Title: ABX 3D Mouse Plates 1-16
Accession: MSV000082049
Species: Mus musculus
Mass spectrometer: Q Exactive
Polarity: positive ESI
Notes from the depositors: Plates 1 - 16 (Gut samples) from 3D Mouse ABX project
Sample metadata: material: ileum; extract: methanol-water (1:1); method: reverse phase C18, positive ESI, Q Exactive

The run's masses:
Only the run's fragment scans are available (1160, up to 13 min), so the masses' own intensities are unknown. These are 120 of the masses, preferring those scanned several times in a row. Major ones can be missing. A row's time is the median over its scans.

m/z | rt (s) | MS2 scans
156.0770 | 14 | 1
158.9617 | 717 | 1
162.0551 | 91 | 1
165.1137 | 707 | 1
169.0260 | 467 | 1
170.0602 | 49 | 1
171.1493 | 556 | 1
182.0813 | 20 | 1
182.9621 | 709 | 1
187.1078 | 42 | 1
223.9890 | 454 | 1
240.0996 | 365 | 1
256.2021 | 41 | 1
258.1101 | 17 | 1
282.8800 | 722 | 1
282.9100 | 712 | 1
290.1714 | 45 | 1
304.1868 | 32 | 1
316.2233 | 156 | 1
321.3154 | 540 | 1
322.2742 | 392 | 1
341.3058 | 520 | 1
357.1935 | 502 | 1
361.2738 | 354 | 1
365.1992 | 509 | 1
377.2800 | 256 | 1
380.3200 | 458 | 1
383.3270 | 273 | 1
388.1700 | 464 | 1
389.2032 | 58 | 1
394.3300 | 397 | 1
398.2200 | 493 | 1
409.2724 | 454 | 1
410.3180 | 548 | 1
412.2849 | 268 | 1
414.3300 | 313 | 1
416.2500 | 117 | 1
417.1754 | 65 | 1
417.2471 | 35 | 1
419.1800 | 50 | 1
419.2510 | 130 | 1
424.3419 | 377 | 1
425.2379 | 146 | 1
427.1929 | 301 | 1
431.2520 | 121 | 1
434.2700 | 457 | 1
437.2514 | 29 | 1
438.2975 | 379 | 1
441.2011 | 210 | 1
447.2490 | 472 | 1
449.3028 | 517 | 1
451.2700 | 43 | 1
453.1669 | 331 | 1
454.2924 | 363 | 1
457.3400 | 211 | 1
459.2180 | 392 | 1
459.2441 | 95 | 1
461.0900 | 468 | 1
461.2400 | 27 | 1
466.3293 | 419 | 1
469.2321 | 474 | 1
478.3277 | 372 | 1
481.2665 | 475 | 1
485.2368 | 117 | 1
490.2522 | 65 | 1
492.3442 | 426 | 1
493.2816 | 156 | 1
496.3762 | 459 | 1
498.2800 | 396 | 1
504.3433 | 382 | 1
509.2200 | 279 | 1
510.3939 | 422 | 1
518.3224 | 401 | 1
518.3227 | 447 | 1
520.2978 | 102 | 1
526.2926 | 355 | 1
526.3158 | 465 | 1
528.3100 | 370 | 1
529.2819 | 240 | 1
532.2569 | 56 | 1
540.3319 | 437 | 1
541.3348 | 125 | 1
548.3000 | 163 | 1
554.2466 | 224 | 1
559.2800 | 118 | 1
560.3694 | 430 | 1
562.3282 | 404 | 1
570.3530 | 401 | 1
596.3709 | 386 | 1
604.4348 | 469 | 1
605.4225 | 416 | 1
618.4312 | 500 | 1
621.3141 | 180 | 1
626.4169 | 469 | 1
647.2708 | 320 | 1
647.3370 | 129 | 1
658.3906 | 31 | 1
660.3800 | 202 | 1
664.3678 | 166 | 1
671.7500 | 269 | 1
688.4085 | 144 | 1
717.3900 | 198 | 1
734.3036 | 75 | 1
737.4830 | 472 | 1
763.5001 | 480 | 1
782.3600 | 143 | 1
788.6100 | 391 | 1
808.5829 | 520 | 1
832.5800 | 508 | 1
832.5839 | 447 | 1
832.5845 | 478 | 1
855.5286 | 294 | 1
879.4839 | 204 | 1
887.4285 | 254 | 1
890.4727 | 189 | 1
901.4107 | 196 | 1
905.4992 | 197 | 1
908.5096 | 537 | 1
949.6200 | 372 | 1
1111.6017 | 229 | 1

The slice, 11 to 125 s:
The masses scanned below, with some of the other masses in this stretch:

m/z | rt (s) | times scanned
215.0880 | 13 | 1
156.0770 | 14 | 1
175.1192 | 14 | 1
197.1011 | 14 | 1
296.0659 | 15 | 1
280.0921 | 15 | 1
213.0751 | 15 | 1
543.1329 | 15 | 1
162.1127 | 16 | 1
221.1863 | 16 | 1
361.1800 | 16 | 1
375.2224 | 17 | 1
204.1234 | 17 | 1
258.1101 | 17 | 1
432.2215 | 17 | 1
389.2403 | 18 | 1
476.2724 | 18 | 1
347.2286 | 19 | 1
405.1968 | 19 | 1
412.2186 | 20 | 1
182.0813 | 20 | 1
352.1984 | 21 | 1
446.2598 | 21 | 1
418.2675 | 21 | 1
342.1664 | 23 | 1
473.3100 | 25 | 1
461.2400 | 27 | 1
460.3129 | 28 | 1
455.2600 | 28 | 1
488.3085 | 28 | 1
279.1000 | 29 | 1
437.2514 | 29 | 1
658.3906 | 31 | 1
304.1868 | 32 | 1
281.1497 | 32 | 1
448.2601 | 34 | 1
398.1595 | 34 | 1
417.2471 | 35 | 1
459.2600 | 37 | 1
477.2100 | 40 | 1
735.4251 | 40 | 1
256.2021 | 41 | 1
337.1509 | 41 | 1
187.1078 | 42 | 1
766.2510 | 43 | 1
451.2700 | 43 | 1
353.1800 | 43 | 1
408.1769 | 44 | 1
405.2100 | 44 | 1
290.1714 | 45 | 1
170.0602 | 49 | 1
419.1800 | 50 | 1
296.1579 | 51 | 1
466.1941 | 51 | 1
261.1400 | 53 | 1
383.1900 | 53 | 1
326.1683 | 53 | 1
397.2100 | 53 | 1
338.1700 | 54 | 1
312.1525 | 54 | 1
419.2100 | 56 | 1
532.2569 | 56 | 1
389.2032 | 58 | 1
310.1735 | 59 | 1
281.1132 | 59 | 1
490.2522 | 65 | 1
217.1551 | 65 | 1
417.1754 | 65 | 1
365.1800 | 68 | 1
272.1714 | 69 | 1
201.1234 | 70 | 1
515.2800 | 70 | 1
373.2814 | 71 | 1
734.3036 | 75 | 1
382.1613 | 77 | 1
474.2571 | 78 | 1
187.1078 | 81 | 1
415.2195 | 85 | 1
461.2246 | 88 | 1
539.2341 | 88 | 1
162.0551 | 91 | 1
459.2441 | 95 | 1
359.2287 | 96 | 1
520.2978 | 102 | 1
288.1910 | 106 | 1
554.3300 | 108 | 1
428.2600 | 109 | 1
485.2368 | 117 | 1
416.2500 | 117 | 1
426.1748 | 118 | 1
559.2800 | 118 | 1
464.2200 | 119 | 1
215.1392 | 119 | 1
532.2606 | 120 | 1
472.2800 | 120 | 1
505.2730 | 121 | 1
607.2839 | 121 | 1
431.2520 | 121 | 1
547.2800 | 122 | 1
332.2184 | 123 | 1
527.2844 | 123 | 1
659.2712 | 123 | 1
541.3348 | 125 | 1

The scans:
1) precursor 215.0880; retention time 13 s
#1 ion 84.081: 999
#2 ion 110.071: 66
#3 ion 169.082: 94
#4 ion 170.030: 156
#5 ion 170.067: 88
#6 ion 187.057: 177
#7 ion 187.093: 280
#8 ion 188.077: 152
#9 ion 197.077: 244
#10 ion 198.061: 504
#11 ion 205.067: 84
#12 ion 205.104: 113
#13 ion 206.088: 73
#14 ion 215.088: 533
Mass differences fit NH3 to 198.061, H2O to 197.077, CO to 187.093, C2H4 to 187.057.

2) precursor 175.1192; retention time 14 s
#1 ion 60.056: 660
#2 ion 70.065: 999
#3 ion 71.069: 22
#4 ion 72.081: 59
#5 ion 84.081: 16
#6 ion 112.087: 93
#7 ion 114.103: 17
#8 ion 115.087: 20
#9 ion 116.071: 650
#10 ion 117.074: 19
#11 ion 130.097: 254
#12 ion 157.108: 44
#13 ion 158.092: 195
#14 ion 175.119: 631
[M+H]+ of Arginine (C6H14N4O2); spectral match. NC(=N)NCCCC(N)C(=O)O.
Peak formulas, by exact mass: m/z 175.119 precursor; m/z 158.092 C6H12N3O2+; m/z 157.108 C6H13N4O+; m/z 130.097 C5H12N3O+; m/z 116.071 C5H10NO2+; m/z 115.087 C5H11N2O+; m/z 114.103 C5H12N3+; m/z 112.087 C5H10N3+; m/z 72.081 C4H10N+; m/z 70.065 C4H8N+

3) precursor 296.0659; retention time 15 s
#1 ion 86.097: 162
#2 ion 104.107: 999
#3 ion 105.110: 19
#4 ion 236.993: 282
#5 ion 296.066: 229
[M+K]+ of C8H20NO6P, probably Glycero-3-phosphocholine, C[N+](C)(C)CCOP(=O)([O-])OCC(O)CO. Confidence 0.87.
Peak formulas, by exact mass: m/z 296.066 precursor; m/z 236.993 C5H11KO6P+; m/z 104.107 C5H14NO+ choline; m/z 86.097 C5H12N+
Structure candidates for C8H20NO6P [M+K]+, most likely first: Glycero-3-phosphocholine, C[N+](C)(C)CCOP(=O)([O-])OCC(O)CO 87%; not listed 13%

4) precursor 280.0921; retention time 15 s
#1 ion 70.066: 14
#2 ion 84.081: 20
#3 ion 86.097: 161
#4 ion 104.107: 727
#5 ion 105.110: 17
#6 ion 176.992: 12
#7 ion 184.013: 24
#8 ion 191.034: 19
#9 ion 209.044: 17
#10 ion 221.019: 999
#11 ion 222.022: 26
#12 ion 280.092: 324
Elutes with scan 3, and together they fit one molecule, C8H20NO6P, as [M+K]+ there and [M+Na]+ here. Best structure, with high confidence: Glycero-3-phosphocholine, C[N+](C)(C)CCOP(=O)([O-])OCC(O)CO (C8H20NO6P, [M+Na]+). Confidence 0.98. Likely class: Glycerophospholipids.
Peak formulas, by exact mass: m/z 280.092 precursor; m/z 221.019 C5H11NaO6P+; m/z 104.107 C5H14NO+ choline; m/z 86.097 C5H12N+
Structure candidates for C8H20NO6P [M+Na]+, most likely first: Glycero-3-phosphocholine, C[N+](C)(C)CCOP(=O)([O-])OCC(O)CO 98%; not listed 2%

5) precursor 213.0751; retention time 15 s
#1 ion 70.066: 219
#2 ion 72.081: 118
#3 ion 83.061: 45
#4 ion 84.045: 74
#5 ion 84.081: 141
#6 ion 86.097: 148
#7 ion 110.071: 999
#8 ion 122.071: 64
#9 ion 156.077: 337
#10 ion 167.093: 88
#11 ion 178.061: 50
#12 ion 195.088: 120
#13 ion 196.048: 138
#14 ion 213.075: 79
Appears at about the same time as scan 2, and the two masses fit one molecule, C6H14N4O2, as [M+H]+ there and [M+K]+ here. Tentatively Arginine, NC(N)=NCCCC(N)C(=O)O or a related isomer (C6H14N4O2, [M+K]+). Confidence 0.58. Likely class: Carboxylic acids and derivatives.
Peak formulas, by exact mass: m/z 213.075 precursor; m/z 196.048 C6H11KN3O2+; m/z 156.077 C6H10N3O2+; m/z 122.071 C6H8N3+; m/z 110.071 C5H8N3+; m/z 86.097 C5H12N+; m/z 84.081 C5H10N+; m/z 84.045 C4H6NO+; m/z 83.061 C4H7N2+; m/z 72.081 C4H10N+; m/z 70.066 C4H8N+
Structure candidates for C6H14N4O2 [M+K]+, most likely first: Arginine, NC(N)=NCCCC(N)C(=O)O 34%; not listed 66%

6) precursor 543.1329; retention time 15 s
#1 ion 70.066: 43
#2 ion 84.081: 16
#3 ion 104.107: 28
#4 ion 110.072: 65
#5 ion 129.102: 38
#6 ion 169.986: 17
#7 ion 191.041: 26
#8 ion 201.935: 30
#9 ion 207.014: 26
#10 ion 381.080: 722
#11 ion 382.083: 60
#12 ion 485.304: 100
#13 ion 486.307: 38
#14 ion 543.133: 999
C21H28NaO15+; most likely C21H28O15 as [M+Na]+. No structure assigned. This scan alone may not settle the call. Confidence 0.88.
Peak formulas, by exact mass: m/z 543.133 precursor; m/z 381.080 C15H18NaO10+

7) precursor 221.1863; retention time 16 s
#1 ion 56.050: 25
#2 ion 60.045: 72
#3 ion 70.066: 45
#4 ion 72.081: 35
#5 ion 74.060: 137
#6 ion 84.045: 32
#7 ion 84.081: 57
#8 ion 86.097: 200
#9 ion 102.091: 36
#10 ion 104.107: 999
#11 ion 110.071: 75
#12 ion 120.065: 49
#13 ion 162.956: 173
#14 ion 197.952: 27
Fragments with one fitting formula: 104.107 C5H14NO+, 86.097 C5H12N+, 74.060 C3H8NO+, 60.045 C2H6NO+. Ranked ion formulas (unconfirmed): C10H25N2O3+, score 0.36.

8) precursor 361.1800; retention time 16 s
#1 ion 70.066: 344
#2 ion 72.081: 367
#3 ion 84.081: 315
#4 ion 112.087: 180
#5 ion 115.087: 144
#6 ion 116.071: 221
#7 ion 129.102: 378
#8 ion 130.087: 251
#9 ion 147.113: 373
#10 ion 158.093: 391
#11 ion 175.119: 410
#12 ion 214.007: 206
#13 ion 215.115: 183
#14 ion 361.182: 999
Fragments with one fitting formula: 158.093 C6H12N3O2+, 147.113 C6H15N2O2+, 130.087 C6H12NO2+, 116.071 C5H10NO2+, 115.087 C5H11N2O+, 112.087 C5H10N3+, 84.081 C5H10N+, 72.081 C4H10N+, 70.066 C4H8N+.

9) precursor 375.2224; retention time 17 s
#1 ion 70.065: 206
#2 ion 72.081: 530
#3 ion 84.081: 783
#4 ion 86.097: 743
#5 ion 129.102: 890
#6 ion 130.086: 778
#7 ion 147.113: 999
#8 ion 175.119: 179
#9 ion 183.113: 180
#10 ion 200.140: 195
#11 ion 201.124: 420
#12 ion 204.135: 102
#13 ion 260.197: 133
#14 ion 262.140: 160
Fragments with one fitting formula: 147.113 C6H15N2O2+, 130.086 C6H12NO2+, 86.097 C5H12N+, 84.081 C5H10N+, 72.081 C4H10N+, 70.065 C4H8N+.

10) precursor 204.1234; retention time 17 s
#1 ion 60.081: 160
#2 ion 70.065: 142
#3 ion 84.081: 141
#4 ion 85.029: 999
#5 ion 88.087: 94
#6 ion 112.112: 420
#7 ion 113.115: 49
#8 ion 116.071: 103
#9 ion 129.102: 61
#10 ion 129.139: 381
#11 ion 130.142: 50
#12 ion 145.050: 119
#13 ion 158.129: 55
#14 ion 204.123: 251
Tentatively Acetylcarnitine, CC(=O)OC(CC(=O)O)C[N+](C)(C)C or a related isomer (C9H18NO4, [M]+). Confidence 0.68.
Peak formulas, by exact mass: m/z 204.123 precursor; m/z 145.050 C6H9O4+; m/z 116.071 C5H10NO2+; m/z 112.112 C7H14N+; m/z 85.029 C4H5O2+; m/z 84.081 C5H10N+; m/z 70.065 C4H8N+; m/z 60.081 C3H10N+

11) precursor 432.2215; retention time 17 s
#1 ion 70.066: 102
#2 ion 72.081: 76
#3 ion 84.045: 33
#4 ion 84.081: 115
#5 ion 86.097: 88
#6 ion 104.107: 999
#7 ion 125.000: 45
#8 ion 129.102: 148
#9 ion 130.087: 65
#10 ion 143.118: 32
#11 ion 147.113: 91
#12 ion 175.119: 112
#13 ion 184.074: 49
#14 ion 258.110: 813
Fragments with one fitting formula: 147.113 C6H15N2O2+, 130.087 C6H12NO2+, 104.107 C5H14NO+, 86.097 C5H12N+, 84.081 C5H10N+, 72.081 C4H10N+, 70.066 C4H8N+.

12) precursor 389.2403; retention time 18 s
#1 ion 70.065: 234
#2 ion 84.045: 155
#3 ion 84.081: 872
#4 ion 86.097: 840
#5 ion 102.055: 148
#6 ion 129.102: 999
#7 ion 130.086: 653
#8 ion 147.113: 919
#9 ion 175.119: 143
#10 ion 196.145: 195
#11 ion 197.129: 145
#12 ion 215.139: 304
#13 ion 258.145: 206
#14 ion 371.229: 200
Tentatively glutamylleucyllysine, CC(C)CC(NC(=O)C(N)CCC(=O)O)C(=O)NC(CCCCN)C(=O)O or a related isomer (C17H32N4O6, [M+H]+). Confidence 0.52. Likely class: Polypeptides.
Peak formulas, by exact mass: m/z 371.229 C17H31N4O5+; m/z 258.145 C11H20N3O4+; m/z 215.139 C10H19N2O3+; m/z 197.129 C10H17N2O2+; m/z 196.145 C10H18N3O+; m/z 175.119 C6H15N4O2+; m/z 147.113 C6H15N2O2+; m/z 130.086 C6H12NO2+; m/z 102.055 C4H8NO2+; m/z 86.097 C5H12N+; m/z 84.081 C5H10N+; m/z 84.045 C4H6NO+; m/z 70.065 C4H8N+
Structure candidates for C17H32N4O6 [M+H]+, most likely first: glutamylleucyllysine, CC(C)CC(NC(=O)C(N)CCC(=O)O)C(=O)NC(CCCCN)C(=O)O 21%; leucylglutamyllysine, CC(C)CC(N)C(=O)NC(CCC(=O)O)C(=O)NC(CCCCN)C(=O)O 9%; glutamylisoleucyllysine, CCC(C)C(NC(=O)C(N)CCC(=O)O)C(=O)NC(CCCCN)C(=O)O 6%; IEK, CCC(C)C(N)C(=O)NC(CCC(=O)O)C(=O)NC(CCCCN)C(=O)O 4%; not listed 60%

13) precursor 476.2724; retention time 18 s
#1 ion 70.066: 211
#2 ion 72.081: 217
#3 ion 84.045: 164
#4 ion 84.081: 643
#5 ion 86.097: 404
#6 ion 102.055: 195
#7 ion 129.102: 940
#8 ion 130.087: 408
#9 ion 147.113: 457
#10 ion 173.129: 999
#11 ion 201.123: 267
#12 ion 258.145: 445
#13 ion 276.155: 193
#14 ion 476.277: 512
Fragments with one fitting formula: 173.129 C8H17N2O2+, 147.113 C6H15N2O2+, 130.087 C6H12NO2+, 102.055 C4H8NO2+, 86.097 C5H12N+, 84.081 C5H10N+, 84.045 C4H6NO+, 72.081 C4H10N+, 70.066 C4H8N+. Ranked ion formulas (unconfirmed): C20H38N5O8+, score 0.10.

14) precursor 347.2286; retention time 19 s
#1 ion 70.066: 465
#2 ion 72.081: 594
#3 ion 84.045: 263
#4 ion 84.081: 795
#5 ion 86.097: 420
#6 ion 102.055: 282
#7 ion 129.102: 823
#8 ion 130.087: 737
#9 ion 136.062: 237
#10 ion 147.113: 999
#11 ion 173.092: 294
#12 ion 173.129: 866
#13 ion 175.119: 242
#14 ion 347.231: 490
C15H31N4O5+; most likely C15H30N4O5 as [M+H]+. No structure assigned. Confidence 0.99.
Peak formulas, by exact mass: m/z 347.231 precursor; m/z 175.119 C6H15N4O2+; m/z 173.129 C8H17N2O2+; m/z 173.092 C7H13N2O3+; m/z 147.113 C6H15N2O2+; m/z 130.087 C6H12NO2+; m/z 102.055 C4H8NO2+; m/z 86.097 C5H12N+; m/z 84.081 C5H10N+; m/z 84.045 C4H6NO+; m/z 72.081 C4H10N+; m/z 70.066 C4H8N+
Structure candidates for C15H30N4O5 [M+H]+, most likely first: isoleucylseryllysine, CCC(C)C(N)C(=O)NC(CO)C(=O)NC(CCCCN)C(=O)O 13%; Leu-Ser-Lys, CC(C)CC(N)C(=O)NC(CO)C(=O)NC(CCCCN)C(=O)O 9%; serylisoleucyllysine, CCC(C)C(NC(=O)C(N)CO)C(=O)NC(CCCCN)C(=O)O 6%; serylleucyllysine, CC(C)CC(NC(=O)C(N)CO)C(=O)NC(CCCCN)C(=O)O 5%; not listed 67%

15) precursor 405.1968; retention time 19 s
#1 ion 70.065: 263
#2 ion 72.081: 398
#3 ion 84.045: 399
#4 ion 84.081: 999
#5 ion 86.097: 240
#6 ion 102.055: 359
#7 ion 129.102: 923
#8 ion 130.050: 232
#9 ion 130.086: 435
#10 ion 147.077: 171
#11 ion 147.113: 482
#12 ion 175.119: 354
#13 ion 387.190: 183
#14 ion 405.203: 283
C16H29N4O8+; most likely C16H28N4O8 as [M+H]+. No structure assigned. This scan alone may not settle the call. Confidence 0.81.
Peak formulas, by exact mass: m/z 405.203 precursor; m/z 175.119 C6H15N4O2+; m/z 147.113 C6H15N2O2+; m/z 147.077 C5H11N2O3+; m/z 130.086 C6H12NO2+; m/z 130.050 C5H8NO3+; m/z 102.055 C4H8NO2+; m/z 86.097 C5H12N+; m/z 84.081 C5H10N+; m/z 84.045 C4H6NO+; m/z 72.081 C4H10N+; m/z 70.065 C4H8N+

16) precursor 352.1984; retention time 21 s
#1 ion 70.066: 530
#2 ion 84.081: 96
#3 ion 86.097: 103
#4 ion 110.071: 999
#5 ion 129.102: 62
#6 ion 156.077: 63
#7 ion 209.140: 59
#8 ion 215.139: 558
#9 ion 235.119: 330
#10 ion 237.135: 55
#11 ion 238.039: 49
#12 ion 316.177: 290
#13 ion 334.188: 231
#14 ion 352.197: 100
Tentatively CC(C)C(NC(=O)C1CCCN1C(=O)C(N)Cc1cnc[nH]1)C(=O)O or a related isomer (C16H25N5O4, [M+H]+). Confidence 0.51.
Peak formulas, by exact mass: m/z 352.197 precursor; m/z 334.188 C16H24N5O3+; m/z 316.177 C16H22N5O2+; m/z 237.135 C11H17N4O2+; m/z 235.119 C11H15N4O2+; m/z 215.139 C10H19N2O3+; m/z 209.140 C10H17N4O+; m/z 156.077 C6H10N3O2+; m/z 110.071 C5H8N3+; m/z 86.097 C5H12N+; m/z 84.081 C5H10N+; m/z 70.066 C4H8N+
Structure candidates for C16H25N5O4 [M+H]+, most likely first: CC(C)C(NC(=O)C1CCCN1C(=O)C(N)Cc1cnc[nH]1)C(=O)O 35%; CC(C)C(NC(=O)C(Cc1cnc[nH]1)NC(=O)C1CCCN1)C(=O)O 8%; not listed 57%

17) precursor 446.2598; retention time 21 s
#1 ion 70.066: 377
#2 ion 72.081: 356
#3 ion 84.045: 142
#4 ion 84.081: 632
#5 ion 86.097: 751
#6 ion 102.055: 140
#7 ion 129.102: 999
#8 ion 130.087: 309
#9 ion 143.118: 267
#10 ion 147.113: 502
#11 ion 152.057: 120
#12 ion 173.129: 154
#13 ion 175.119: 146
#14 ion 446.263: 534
C19H36N5O7+; most likely C19H35N5O7 as [M+H]+. No structure assigned. Confidence 0.90.
Peak formulas, by exact mass: m/z 446.263 precursor; m/z 175.119 C6H15N4O2+; m/z 173.129 C8H17N2O2+; m/z 152.057 C5H6N5O+; m/z 147.113 C6H15N2O2+; m/z 143.118 C7H15N2O+; m/z 130.087 C6H12NO2+; m/z 102.055 C4H8NO2+; m/z 86.097 C5H12N+; m/z 84.081 C5H10N+; m/z 84.045 C4H6NO+; m/z 72.081 C4H10N+; m/z 70.066 C4H8N+

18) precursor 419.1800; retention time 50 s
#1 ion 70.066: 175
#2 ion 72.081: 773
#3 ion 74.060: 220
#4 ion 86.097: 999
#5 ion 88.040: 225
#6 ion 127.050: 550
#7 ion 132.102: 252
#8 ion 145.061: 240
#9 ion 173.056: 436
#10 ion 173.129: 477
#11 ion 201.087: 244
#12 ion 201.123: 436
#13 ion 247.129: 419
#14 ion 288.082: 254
C16H27N4O9+; most likely C16H26N4O9 as [M+H]+. No structure assigned. Confidence 0.88.
Peak formulas, by exact mass: m/z 288.082 C10H14N3O7+; m/z 247.129 C10H19N2O5+; m/z 201.123 C9H17N2O3+; m/z 201.087 C8H13N2O4+; m/z 173.129 C8H17N2O2+; m/z 173.056 C6H9N2O4+; m/z 145.061 C5H9N2O3+; m/z 132.102 C6H14NO2+; m/z 127.050 C5H7N2O2+; m/z 88.040 C3H6NO2+; m/z 86.097 C5H12N+; m/z 74.060 C3H8NO+; m/z 72.081 C4H10N+; m/z 70.066 C4H8N+

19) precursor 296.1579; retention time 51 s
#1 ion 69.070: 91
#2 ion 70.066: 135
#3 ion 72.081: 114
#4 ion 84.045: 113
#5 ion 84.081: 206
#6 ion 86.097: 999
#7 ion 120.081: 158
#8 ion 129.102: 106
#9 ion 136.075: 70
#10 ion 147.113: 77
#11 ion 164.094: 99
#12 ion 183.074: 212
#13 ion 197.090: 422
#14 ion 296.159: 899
C12H23N3NaO4+; most likely C12H23N3O4 as [M+Na]+. No structure assigned. Another ion of the same compound would help confirm this. Confidence 0.74.
Peak formulas, by exact mass: m/z 296.159 precursor; m/z 197.090 C7H14N2NaO3+; m/z 183.074 C6H12N2NaO3+; m/z 147.113 C6H15N2O2+; m/z 136.075 C8H10NO+; m/z 120.081 C8H10N+; m/z 86.097 C5H12N+; m/z 84.081 C5H10N+; m/z 84.045 C4H6NO+; m/z 72.081 C4H10N+; m/z 70.066 C4H8N+; m/z 69.070 C5H9+

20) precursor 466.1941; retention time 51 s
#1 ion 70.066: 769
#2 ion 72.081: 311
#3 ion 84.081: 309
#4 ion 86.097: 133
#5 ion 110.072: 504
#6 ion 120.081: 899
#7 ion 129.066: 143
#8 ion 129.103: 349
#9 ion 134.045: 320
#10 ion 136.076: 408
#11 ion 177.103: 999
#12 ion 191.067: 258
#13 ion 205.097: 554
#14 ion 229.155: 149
Tentatively CC(NC(=O)C(Cc1ccccc1)NC(=O)CN)C(=O)NCC(=O)NC(CC(=O)O)C(=O)O or a related isomer (C20H27N5O8, [M+H]+). This scan alone may not settle the call. Confidence 0.56.
Peak formulas, by exact mass: m/z 229.155 C11H21N2O3+; m/z 205.097 C11H13N2O2+; m/z 191.067 C6H11N2O5+; m/z 177.103 C10H13N2O+; m/z 136.076 C8H10NO+; m/z 134.045 C4H8NO4+; m/z 129.066 C5H9N2O2+; m/z 120.081 C8H10N+; m/z 110.072 C5H8N3+; m/z 86.097 C5H12N+; m/z 84.081 C5H10N+; m/z 72.081 C4H10N+; m/z 70.066 C4H8N+

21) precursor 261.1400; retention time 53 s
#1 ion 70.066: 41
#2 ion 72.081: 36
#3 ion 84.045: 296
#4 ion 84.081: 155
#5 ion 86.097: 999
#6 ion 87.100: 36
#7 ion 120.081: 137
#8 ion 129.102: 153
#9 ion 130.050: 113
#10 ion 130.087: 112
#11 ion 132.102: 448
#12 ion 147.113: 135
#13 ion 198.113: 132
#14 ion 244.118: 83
Fragments with one fitting formula: 147.113 C6H15N2O2+, 132.102 C6H14NO2+, 130.087 C6H12NO2+, 86.097 C5H12N+, 84.081 C5H10N+, 84.045 C4H6NO+.

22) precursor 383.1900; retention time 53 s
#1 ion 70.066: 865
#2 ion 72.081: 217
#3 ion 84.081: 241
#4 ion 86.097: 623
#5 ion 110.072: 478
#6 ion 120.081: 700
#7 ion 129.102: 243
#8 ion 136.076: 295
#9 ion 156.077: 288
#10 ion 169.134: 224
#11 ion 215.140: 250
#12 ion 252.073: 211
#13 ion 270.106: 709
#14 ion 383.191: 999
Best ion formula, uncertain: C15H28N4NaO6+. Confidence 0.69.
Peak formulas, by exact mass: m/z 383.191 precursor; m/z 270.106 C9H17N3NaO5+; m/z 252.073 C9H13N2NaO5+•; m/z 215.140 C10H19N2O3+; m/z 169.134 C9H17N2O+; m/z 156.077 C6H10N3O2+; m/z 136.076 C8H10NO+; m/z 120.081 C8H10N+; m/z 110.072 C5H8N3+; m/z 86.097 C5H12N+; m/z 84.081 C5H10N+; m/z 72.081 C4H10N+; m/z 70.066 C4H8N+

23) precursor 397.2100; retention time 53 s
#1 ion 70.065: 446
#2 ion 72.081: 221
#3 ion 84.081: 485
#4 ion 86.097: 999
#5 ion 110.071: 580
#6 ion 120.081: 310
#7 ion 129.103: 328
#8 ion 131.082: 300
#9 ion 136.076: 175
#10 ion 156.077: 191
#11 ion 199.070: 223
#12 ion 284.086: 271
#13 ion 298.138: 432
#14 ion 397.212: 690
Fragments with one fitting formula: 156.077 C6H10N3O2+, 136.076 C8H10NO+, 131.082 C5H11N2O2+, 120.081 C8H10N+, 110.071 C5H8N3+, 86.097 C5H12N+, 84.081 C5H10N+, 72.081 C4H10N+, 70.065 C4H8N+.

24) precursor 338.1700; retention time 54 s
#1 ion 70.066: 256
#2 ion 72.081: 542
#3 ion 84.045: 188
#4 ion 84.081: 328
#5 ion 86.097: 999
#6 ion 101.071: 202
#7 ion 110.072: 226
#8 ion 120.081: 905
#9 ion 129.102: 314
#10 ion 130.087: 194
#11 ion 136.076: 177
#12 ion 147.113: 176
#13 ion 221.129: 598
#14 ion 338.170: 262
Tentatively Ala-Thr-Phe, CC(N)C(=O)NC(C(=O)NC(Cc1ccccc1)C(=O)O)C(C)O or a related isomer (C16H23N3O5, [M+H]+). Confidence 0.50.
Peak formulas, by exact mass: m/z 338.170 precursor; m/z 221.129 C12H17N2O2+; m/z 147.113 C6H15N2O2+; m/z 136.076 C8H10NO+; m/z 130.087 C6H12NO2+; m/z 120.081 C8H10N+; m/z 110.072 C5H8N3+; m/z 101.071 C4H9N2O+; m/z 86.097 C5H12N+; m/z 84.081 C5H10N+; m/z 84.045 C4H6NO+; m/z 72.081 C4H10N+; m/z 70.066 C4H8N+

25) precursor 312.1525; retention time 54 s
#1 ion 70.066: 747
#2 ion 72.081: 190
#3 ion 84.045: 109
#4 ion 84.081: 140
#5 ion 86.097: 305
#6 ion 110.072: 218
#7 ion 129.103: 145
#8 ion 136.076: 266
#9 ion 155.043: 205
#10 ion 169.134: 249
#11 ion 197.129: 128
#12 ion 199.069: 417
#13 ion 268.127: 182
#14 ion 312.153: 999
Best ion formula, uncertain: C9H22N5O7+. Possibly formed in the source. Confidence 0.89.
Peak formulas, by exact mass: m/z 312.153 precursor; m/z 110.072 C5H8N3+; m/z 86.097 C5H12N+; m/z 84.081 C5H10N+; m/z 84.045 C4H6NO+; m/z 72.081 C4H10N+; m/z 70.066 C4H8N+

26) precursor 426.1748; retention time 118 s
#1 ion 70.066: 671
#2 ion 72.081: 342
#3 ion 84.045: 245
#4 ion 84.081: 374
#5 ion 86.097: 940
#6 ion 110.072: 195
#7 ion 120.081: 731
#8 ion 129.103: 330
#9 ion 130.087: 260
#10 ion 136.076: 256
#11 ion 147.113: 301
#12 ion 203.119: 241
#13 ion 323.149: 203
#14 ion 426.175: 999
C19H25N5NaO5+; most likely C19H25N5O5 as [M+Na]+. No structure assigned. This scan alone may not settle the call. Confidence 0.87.
Peak formulas, by exact mass: m/z 426.175 precursor; m/z 323.149 C16H20N4NaO2+; m/z 203.119 C12H15N2O+; m/z 147.113 C6H15N2O2+; m/z 136.076 C8H10NO+; m/z 130.087 C6H12NO2+; m/z 120.081 C8H10N+; m/z 110.072 C5H8N3+; m/z 86.097 C5H12N+; m/z 84.081 C5H10N+; m/z 84.045 C4H6NO+; m/z 72.081 C4H10N+; m/z 70.066 C4H8N+
Structure candidates for C19H25N5O5 [M+Na]+, most likely first: CC(N)C(=O)NC(C)C(=O)NC(Cc1c[nH]c2ccccc12)C(=O)NCC(=O)O (in silico) 17%; not listed 83%

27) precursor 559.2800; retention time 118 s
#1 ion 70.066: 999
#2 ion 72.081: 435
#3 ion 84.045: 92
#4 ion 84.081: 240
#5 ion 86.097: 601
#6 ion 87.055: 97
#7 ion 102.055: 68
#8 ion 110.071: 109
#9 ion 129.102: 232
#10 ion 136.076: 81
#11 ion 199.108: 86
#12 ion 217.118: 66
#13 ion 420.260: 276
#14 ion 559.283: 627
Fragments with one fitting formula: 136.076 C8H10NO+, 110.071 C5H8N3+, 102.055 C4H8NO2+, 87.055 C3H7N2O+, 86.097 C5H12N+, 84.081 C5H10N+, 84.045 C4H6NO+, 72.081 C4H10N+, 70.066 C4H8N+.

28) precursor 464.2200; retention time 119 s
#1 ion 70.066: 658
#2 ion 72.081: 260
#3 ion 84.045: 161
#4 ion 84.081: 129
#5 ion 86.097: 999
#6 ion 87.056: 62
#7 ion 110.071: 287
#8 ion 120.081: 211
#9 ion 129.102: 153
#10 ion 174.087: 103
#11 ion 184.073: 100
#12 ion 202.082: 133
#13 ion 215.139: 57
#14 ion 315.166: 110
C18H34N5O7S+; most likely C18H33N5O7S as [M+H]+. No structure assigned. This scan alone may not settle the call. Confidence 0.74.
Peak formulas, by exact mass: m/z 215.139 C10H19N2O3+; m/z 202.082 C7H12N3O4+; m/z 174.087 C6H12N3O3+; m/z 120.081 C8H10N+; m/z 110.071 C5H8N3+; m/z 87.056 C3H7N2O+; m/z 86.097 C5H12N+; m/z 84.081 C5H10N+; m/z 84.045 C4H6NO+; m/z 72.081 C4H10N+; m/z 70.066 C4H8N+
Structure candidates for C18H33N5O7S [M+H]+, most likely first: CCC(C)C(NC(=O)C(CO)NC(=O)C(N)CC(N)=O)C(=O)NC(CCSC)C(=O)O (in silico) 7%; CSCCC(NC(=O)C(CC(C)C)NC(=O)C(CO)NC(=O)C(N)CC(N)=O)C(=O)O (in silico) 4%; not listed 89%

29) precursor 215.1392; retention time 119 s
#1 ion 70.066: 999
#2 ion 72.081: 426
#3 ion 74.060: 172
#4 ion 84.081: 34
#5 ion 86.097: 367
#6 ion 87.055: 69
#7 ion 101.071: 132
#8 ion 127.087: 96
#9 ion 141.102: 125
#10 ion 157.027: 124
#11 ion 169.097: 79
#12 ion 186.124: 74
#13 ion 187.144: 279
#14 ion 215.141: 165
C10H19N2O3+; most likely C10H18N2O3 as [M+H]+. No structure assigned. Confidence 0.87.
Peak formulas, by exact mass: m/z 215.141 precursor; m/z 187.144 C9H19N2O2+; m/z 169.097 C8H13N2O2+; m/z 141.102 C7H13N2O+; m/z 127.087 C6H11N2O+; m/z 101.071 C4H9N2O+; m/z 87.055 C3H7N2O+; m/z 86.097 C5H12N+; m/z 74.060 C3H8NO+; m/z 72.081 C4H10N+; m/z 70.066 C4H8N+
Structure candidates for C10H18N2O3 [M+H]+, most likely first: CC(C)CC1NC(=O)C(C(C)O)NC1=O 12%; 3-butan-2-yl-6-(1-hydroxyethyl)piperazine-2,5-dione, CCC(C)C1NC(=O)C(C(C)O)NC1=O (in silico) 5%; not listed 83%

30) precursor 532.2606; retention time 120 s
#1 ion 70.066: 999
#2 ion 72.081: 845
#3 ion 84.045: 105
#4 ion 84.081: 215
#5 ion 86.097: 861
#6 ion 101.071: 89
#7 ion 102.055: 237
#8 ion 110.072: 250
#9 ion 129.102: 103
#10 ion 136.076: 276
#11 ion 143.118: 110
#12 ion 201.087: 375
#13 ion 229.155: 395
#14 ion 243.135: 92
Fragments with one fitting formula: 143.118 C7H15N2O+, 110.072 C5H8N3+, 102.055 C4H8NO2+, 101.071 C4H9N2O+, 86.097 C5H12N+, 84.081 C5H10N+, 84.045 C4H6NO+, 72.081 C4H10N+, 70.066 C4H8N+.

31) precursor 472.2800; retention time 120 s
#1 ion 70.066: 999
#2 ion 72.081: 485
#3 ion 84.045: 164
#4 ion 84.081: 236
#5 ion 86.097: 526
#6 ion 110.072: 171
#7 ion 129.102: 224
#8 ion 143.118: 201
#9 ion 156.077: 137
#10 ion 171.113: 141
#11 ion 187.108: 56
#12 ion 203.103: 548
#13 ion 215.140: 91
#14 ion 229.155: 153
Fragments with one fitting formula: 171.113 C8H15N2O2+, 86.097 C5H12N+, 84.081 C5H10N+, 84.045 C4H6NO+, 72.081 C4H10N+, 70.066 C4H8N+. Ranked ion formulas (unconfirmed): C26H38N3O5+, score 0.13.

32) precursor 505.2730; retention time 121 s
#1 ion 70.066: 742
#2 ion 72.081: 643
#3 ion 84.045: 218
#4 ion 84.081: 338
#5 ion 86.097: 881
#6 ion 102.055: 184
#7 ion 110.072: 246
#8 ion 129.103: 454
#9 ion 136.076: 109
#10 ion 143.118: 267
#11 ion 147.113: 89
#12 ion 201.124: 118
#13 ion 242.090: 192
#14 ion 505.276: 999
Fragments with one fitting formula: 147.113 C6H15N2O2+, 143.118 C7H15N2O+, 136.076 C8H10NO+, 110.072 C5H8N3+, 102.055 C4H8NO2+, 86.097 C5H12N+, 84.081 C5H10N+, 84.045 C4H6NO+, 72.081 C4H10N+, 70.066 C4H8N+.

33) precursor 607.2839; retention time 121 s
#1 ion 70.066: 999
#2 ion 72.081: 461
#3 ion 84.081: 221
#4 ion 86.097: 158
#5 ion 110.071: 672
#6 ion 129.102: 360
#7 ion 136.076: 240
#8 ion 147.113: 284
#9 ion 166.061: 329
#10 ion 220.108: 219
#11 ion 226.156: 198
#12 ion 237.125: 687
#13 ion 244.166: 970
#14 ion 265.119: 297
Fragments with one fitting formula: 147.113 C6H15N2O2+, 136.076 C8H10NO+, 110.071 C5H8N3+, 86.097 C5H12N+, 84.081 C5H10N+, 72.081 C4H10N+, 70.066 C4H8N+.

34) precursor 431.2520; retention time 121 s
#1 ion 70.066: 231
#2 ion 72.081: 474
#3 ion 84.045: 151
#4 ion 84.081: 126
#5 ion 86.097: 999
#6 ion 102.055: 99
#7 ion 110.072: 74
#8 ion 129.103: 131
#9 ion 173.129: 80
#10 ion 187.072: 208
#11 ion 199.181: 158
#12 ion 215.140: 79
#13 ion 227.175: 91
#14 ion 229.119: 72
Tentatively CCC(C)C(N)C(=O)NC(C)C(=O)NC(C(=O)NC(CCC(=O)O)C(=O)O)C(C)C or a related isomer (C19H34N4O7, [M+H]+). Confidence 0.51.
Peak formulas, by exact mass: m/z 229.119 C10H17N2O4+; m/z 227.175 C12H23N2O2+; m/z 215.140 C10H19N2O3+; m/z 199.181 C11H23N2O+; m/z 187.072 C7H11N2O4+; m/z 173.129 C8H17N2O2+; m/z 110.072 C5H8N3+; m/z 102.055 C4H8NO2+; m/z 86.097 C5H12N+; m/z 84.081 C5H10N+; m/z 84.045 C4H6NO+; m/z 72.081 C4H10N+; m/z 70.066 C4H8N+

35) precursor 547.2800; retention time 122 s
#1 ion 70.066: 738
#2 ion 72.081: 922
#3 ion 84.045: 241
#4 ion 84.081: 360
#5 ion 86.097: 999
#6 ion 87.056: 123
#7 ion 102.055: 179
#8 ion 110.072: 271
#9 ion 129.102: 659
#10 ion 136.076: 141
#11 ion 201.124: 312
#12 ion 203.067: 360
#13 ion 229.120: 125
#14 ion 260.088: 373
Best ion formula, uncertain: C23H40N5O10+. What was isolated is the M+1 isotope of that ion. Confidence 0.60.

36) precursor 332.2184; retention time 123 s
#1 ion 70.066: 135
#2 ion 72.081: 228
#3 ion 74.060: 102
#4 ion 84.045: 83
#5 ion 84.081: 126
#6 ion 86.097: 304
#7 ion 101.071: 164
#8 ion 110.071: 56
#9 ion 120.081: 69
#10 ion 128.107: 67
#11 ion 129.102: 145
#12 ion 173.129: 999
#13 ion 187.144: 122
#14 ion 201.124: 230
C15H30N3O5+; most likely C15H29N3O5 as [M+H]+. No structure assigned. Confidence 0.97.
Peak formulas, by exact mass: m/z 201.124 C9H17N2O3+; m/z 187.144 C9H19N2O2+; m/z 173.129 C8H17N2O2+; m/z 128.107 C7H14NO+; m/z 120.081 C8H10N+; m/z 110.071 C5H8N3+; m/z 101.071 C4H9N2O+; m/z 86.097 C5H12N+; m/z 84.081 C5H10N+; m/z 84.045 C4H6NO+; m/z 74.060 C3H8NO+; m/z 72.081 C4H10N+; m/z 70.066 C4H8N+
Structure candidates for C15H29N3O5 [M+H]+, most likely first: Thr-Val-Leu, CC(C)CC(NC(=O)C(NC(=O)C(N)C(C)O)C(C)C)C(=O)O 20%; Thr-Val-Ile, CCC(C)C(NC(=O)C(NC(=O)C(N)C(C)O)C(C)C)C(=O)O 14%; not listed 66%

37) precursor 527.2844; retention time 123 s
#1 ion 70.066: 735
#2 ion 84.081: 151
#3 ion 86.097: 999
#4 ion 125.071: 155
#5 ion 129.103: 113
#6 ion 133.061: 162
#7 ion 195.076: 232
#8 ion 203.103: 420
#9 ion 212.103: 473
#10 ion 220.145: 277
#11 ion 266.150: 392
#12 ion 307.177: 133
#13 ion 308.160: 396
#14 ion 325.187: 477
Best ion formula, uncertain: C23H39N6O8+. Confidence 0.78.
Peak formulas, by exact mass: m/z 308.160 C15H22N3O4+; m/z 266.150 C13H20N3O3+; m/z 220.145 C12H18N3O+; m/z 212.103 C9H14N3O3+; m/z 203.103 C8H15N2O4+; m/z 195.076 C9H11N2O3+; m/z 133.061 C4H9N2O3+; m/z 125.071 C6H9N2O+; m/z 86.097 C5H12N+; m/z 84.081 C5H10N+; m/z 70.066 C4H8N+

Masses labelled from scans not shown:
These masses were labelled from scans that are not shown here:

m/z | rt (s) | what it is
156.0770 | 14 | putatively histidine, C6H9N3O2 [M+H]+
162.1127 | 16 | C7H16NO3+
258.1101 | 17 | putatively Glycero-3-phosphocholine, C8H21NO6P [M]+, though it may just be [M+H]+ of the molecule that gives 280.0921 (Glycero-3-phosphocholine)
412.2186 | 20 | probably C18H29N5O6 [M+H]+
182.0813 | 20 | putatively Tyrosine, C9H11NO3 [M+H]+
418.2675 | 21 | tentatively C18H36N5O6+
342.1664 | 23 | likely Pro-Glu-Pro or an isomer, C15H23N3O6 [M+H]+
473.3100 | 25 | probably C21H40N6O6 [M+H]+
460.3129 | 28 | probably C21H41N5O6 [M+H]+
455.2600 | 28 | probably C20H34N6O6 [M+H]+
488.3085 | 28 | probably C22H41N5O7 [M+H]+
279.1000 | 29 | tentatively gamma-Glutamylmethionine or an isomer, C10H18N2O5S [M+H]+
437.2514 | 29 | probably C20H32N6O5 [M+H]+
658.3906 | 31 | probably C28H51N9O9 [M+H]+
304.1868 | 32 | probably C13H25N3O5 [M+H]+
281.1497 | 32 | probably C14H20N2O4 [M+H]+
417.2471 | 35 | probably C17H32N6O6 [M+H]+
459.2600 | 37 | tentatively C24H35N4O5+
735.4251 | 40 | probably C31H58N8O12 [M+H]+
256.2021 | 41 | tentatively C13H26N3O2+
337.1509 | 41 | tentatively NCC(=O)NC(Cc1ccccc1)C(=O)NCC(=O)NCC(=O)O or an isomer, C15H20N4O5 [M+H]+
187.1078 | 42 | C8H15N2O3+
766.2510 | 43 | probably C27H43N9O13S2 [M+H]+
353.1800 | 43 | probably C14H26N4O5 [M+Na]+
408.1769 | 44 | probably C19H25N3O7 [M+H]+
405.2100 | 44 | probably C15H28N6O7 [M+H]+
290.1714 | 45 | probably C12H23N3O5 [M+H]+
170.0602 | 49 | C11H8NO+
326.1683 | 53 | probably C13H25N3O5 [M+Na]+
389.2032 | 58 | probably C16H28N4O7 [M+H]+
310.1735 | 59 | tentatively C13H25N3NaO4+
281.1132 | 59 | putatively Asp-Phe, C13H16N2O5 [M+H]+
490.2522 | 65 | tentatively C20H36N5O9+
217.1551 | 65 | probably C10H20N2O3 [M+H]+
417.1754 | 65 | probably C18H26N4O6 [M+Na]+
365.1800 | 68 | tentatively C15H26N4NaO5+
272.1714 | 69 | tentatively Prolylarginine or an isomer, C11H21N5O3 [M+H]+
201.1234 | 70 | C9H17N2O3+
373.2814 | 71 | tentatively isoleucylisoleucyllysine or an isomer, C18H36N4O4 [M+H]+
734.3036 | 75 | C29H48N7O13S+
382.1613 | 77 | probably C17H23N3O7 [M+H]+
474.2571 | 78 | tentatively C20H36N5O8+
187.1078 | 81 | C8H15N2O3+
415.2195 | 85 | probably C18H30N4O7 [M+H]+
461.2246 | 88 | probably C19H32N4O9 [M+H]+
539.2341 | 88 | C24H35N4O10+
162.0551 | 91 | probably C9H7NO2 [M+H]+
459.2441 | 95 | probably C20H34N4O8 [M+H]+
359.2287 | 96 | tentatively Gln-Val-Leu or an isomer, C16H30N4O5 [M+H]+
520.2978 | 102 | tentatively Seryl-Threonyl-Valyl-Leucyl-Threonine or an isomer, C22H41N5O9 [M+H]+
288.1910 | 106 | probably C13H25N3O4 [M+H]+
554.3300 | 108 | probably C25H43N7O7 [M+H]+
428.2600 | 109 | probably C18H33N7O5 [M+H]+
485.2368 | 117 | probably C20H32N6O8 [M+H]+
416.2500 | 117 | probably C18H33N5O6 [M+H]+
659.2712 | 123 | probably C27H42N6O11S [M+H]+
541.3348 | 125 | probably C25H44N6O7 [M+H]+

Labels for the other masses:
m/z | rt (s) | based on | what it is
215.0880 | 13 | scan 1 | no label
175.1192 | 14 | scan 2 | putatively Arginine, C6H14N4O2 [M+H]+
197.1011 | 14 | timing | probably [M+Na]+ of the molecule that gives 175.1192 (putatively Arginine)
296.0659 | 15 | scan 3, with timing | probably [M+K]+ of the molecule that gives 280.0921 (Glycero-3-phosphocholine)
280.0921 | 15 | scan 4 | Glycero-3-phosphocholine, C8H20NO6P [M+Na]+
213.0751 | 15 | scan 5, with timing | probably [M+K]+ of the molecule that gives 175.1192 (putatively Arginine)
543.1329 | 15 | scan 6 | probably C21H28O15 [M+Na]+
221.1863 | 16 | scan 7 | no label
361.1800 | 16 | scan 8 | no label
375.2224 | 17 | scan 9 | no label
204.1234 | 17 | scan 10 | tentatively Acetylcarnitine or an isomer, C9H18NO4 [M]+
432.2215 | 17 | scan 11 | no label
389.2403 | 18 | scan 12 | tentatively glutamylleucyllysine or an isomer, C17H32N4O6 [M+H]+
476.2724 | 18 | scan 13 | no label
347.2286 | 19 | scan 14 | probably C15H30N4O5 [M+H]+
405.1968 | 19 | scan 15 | probably C16H28N4O8 [M+H]+
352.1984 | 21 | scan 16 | tentatively CC(C)C(NC(=O)C1CCCN1C(=O)C(N)Cc1cnc[nH]1)C(=O)O or an isomer, C16H25N5O4 [M+H]+
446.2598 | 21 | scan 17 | probably C19H35N5O7 [M+H]+
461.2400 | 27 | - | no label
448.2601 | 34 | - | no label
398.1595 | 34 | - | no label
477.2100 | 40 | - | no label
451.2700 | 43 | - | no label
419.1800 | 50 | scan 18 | probably C16H26N4O9 [M+H]+
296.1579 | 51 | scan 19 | probably C12H23N3O4 [M+Na]+
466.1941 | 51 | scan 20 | tentatively CC(NC(=O)C(Cc1ccccc1)NC(=O)CN)C(=O)NCC(=O)NC(CC(=O)O)C(=O)O or an isomer, C20H27N5O8 [M+H]+
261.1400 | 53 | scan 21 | no label
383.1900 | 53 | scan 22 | tentatively C15H28N4NaO6+
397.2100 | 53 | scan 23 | no label
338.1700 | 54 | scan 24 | tentatively Ala-Thr-Phe or an isomer, C16H23N3O5 [M+H]+
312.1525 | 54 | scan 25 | tentatively C9H22N5O7+
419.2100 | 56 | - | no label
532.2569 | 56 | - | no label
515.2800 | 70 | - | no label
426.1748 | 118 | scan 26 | probably C19H25N5O5 [M+Na]+
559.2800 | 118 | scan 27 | no label
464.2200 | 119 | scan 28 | probably C18H33N5O7S [M+H]+
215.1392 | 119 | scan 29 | probably C10H18N2O3 [M+H]+
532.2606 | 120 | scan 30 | no label
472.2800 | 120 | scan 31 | no label
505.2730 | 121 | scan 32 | no label
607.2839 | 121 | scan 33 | no label
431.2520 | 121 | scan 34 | tentatively CCC(C)C(N)C(=O)NC(C)C(=O)NC(C(=O)NC(CCC(=O)O)C(=O)O)C(C)C or an isomer, C19H34N4O7 [M+H]+
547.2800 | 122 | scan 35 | perhaps an isotope peak of C23H40N5O10+
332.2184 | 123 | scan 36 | probably C15H29N3O5 [M+H]+
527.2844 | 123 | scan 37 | tentatively C23H39N6O8+

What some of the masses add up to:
- At 14 s, 3 masses probably come from one molecule, putatively Arginine (C6H14N4O2): 175.1192 [M+H]+, 197.1011 [M+Na]+ and 213.0751 [M+K]+.
- At 15 s, 2 masses probably come from one molecule, Glycero-3-phosphocholine (C8H20NO6P): 280.0921 [M+Na]+ and 296.0659 [M+K]+.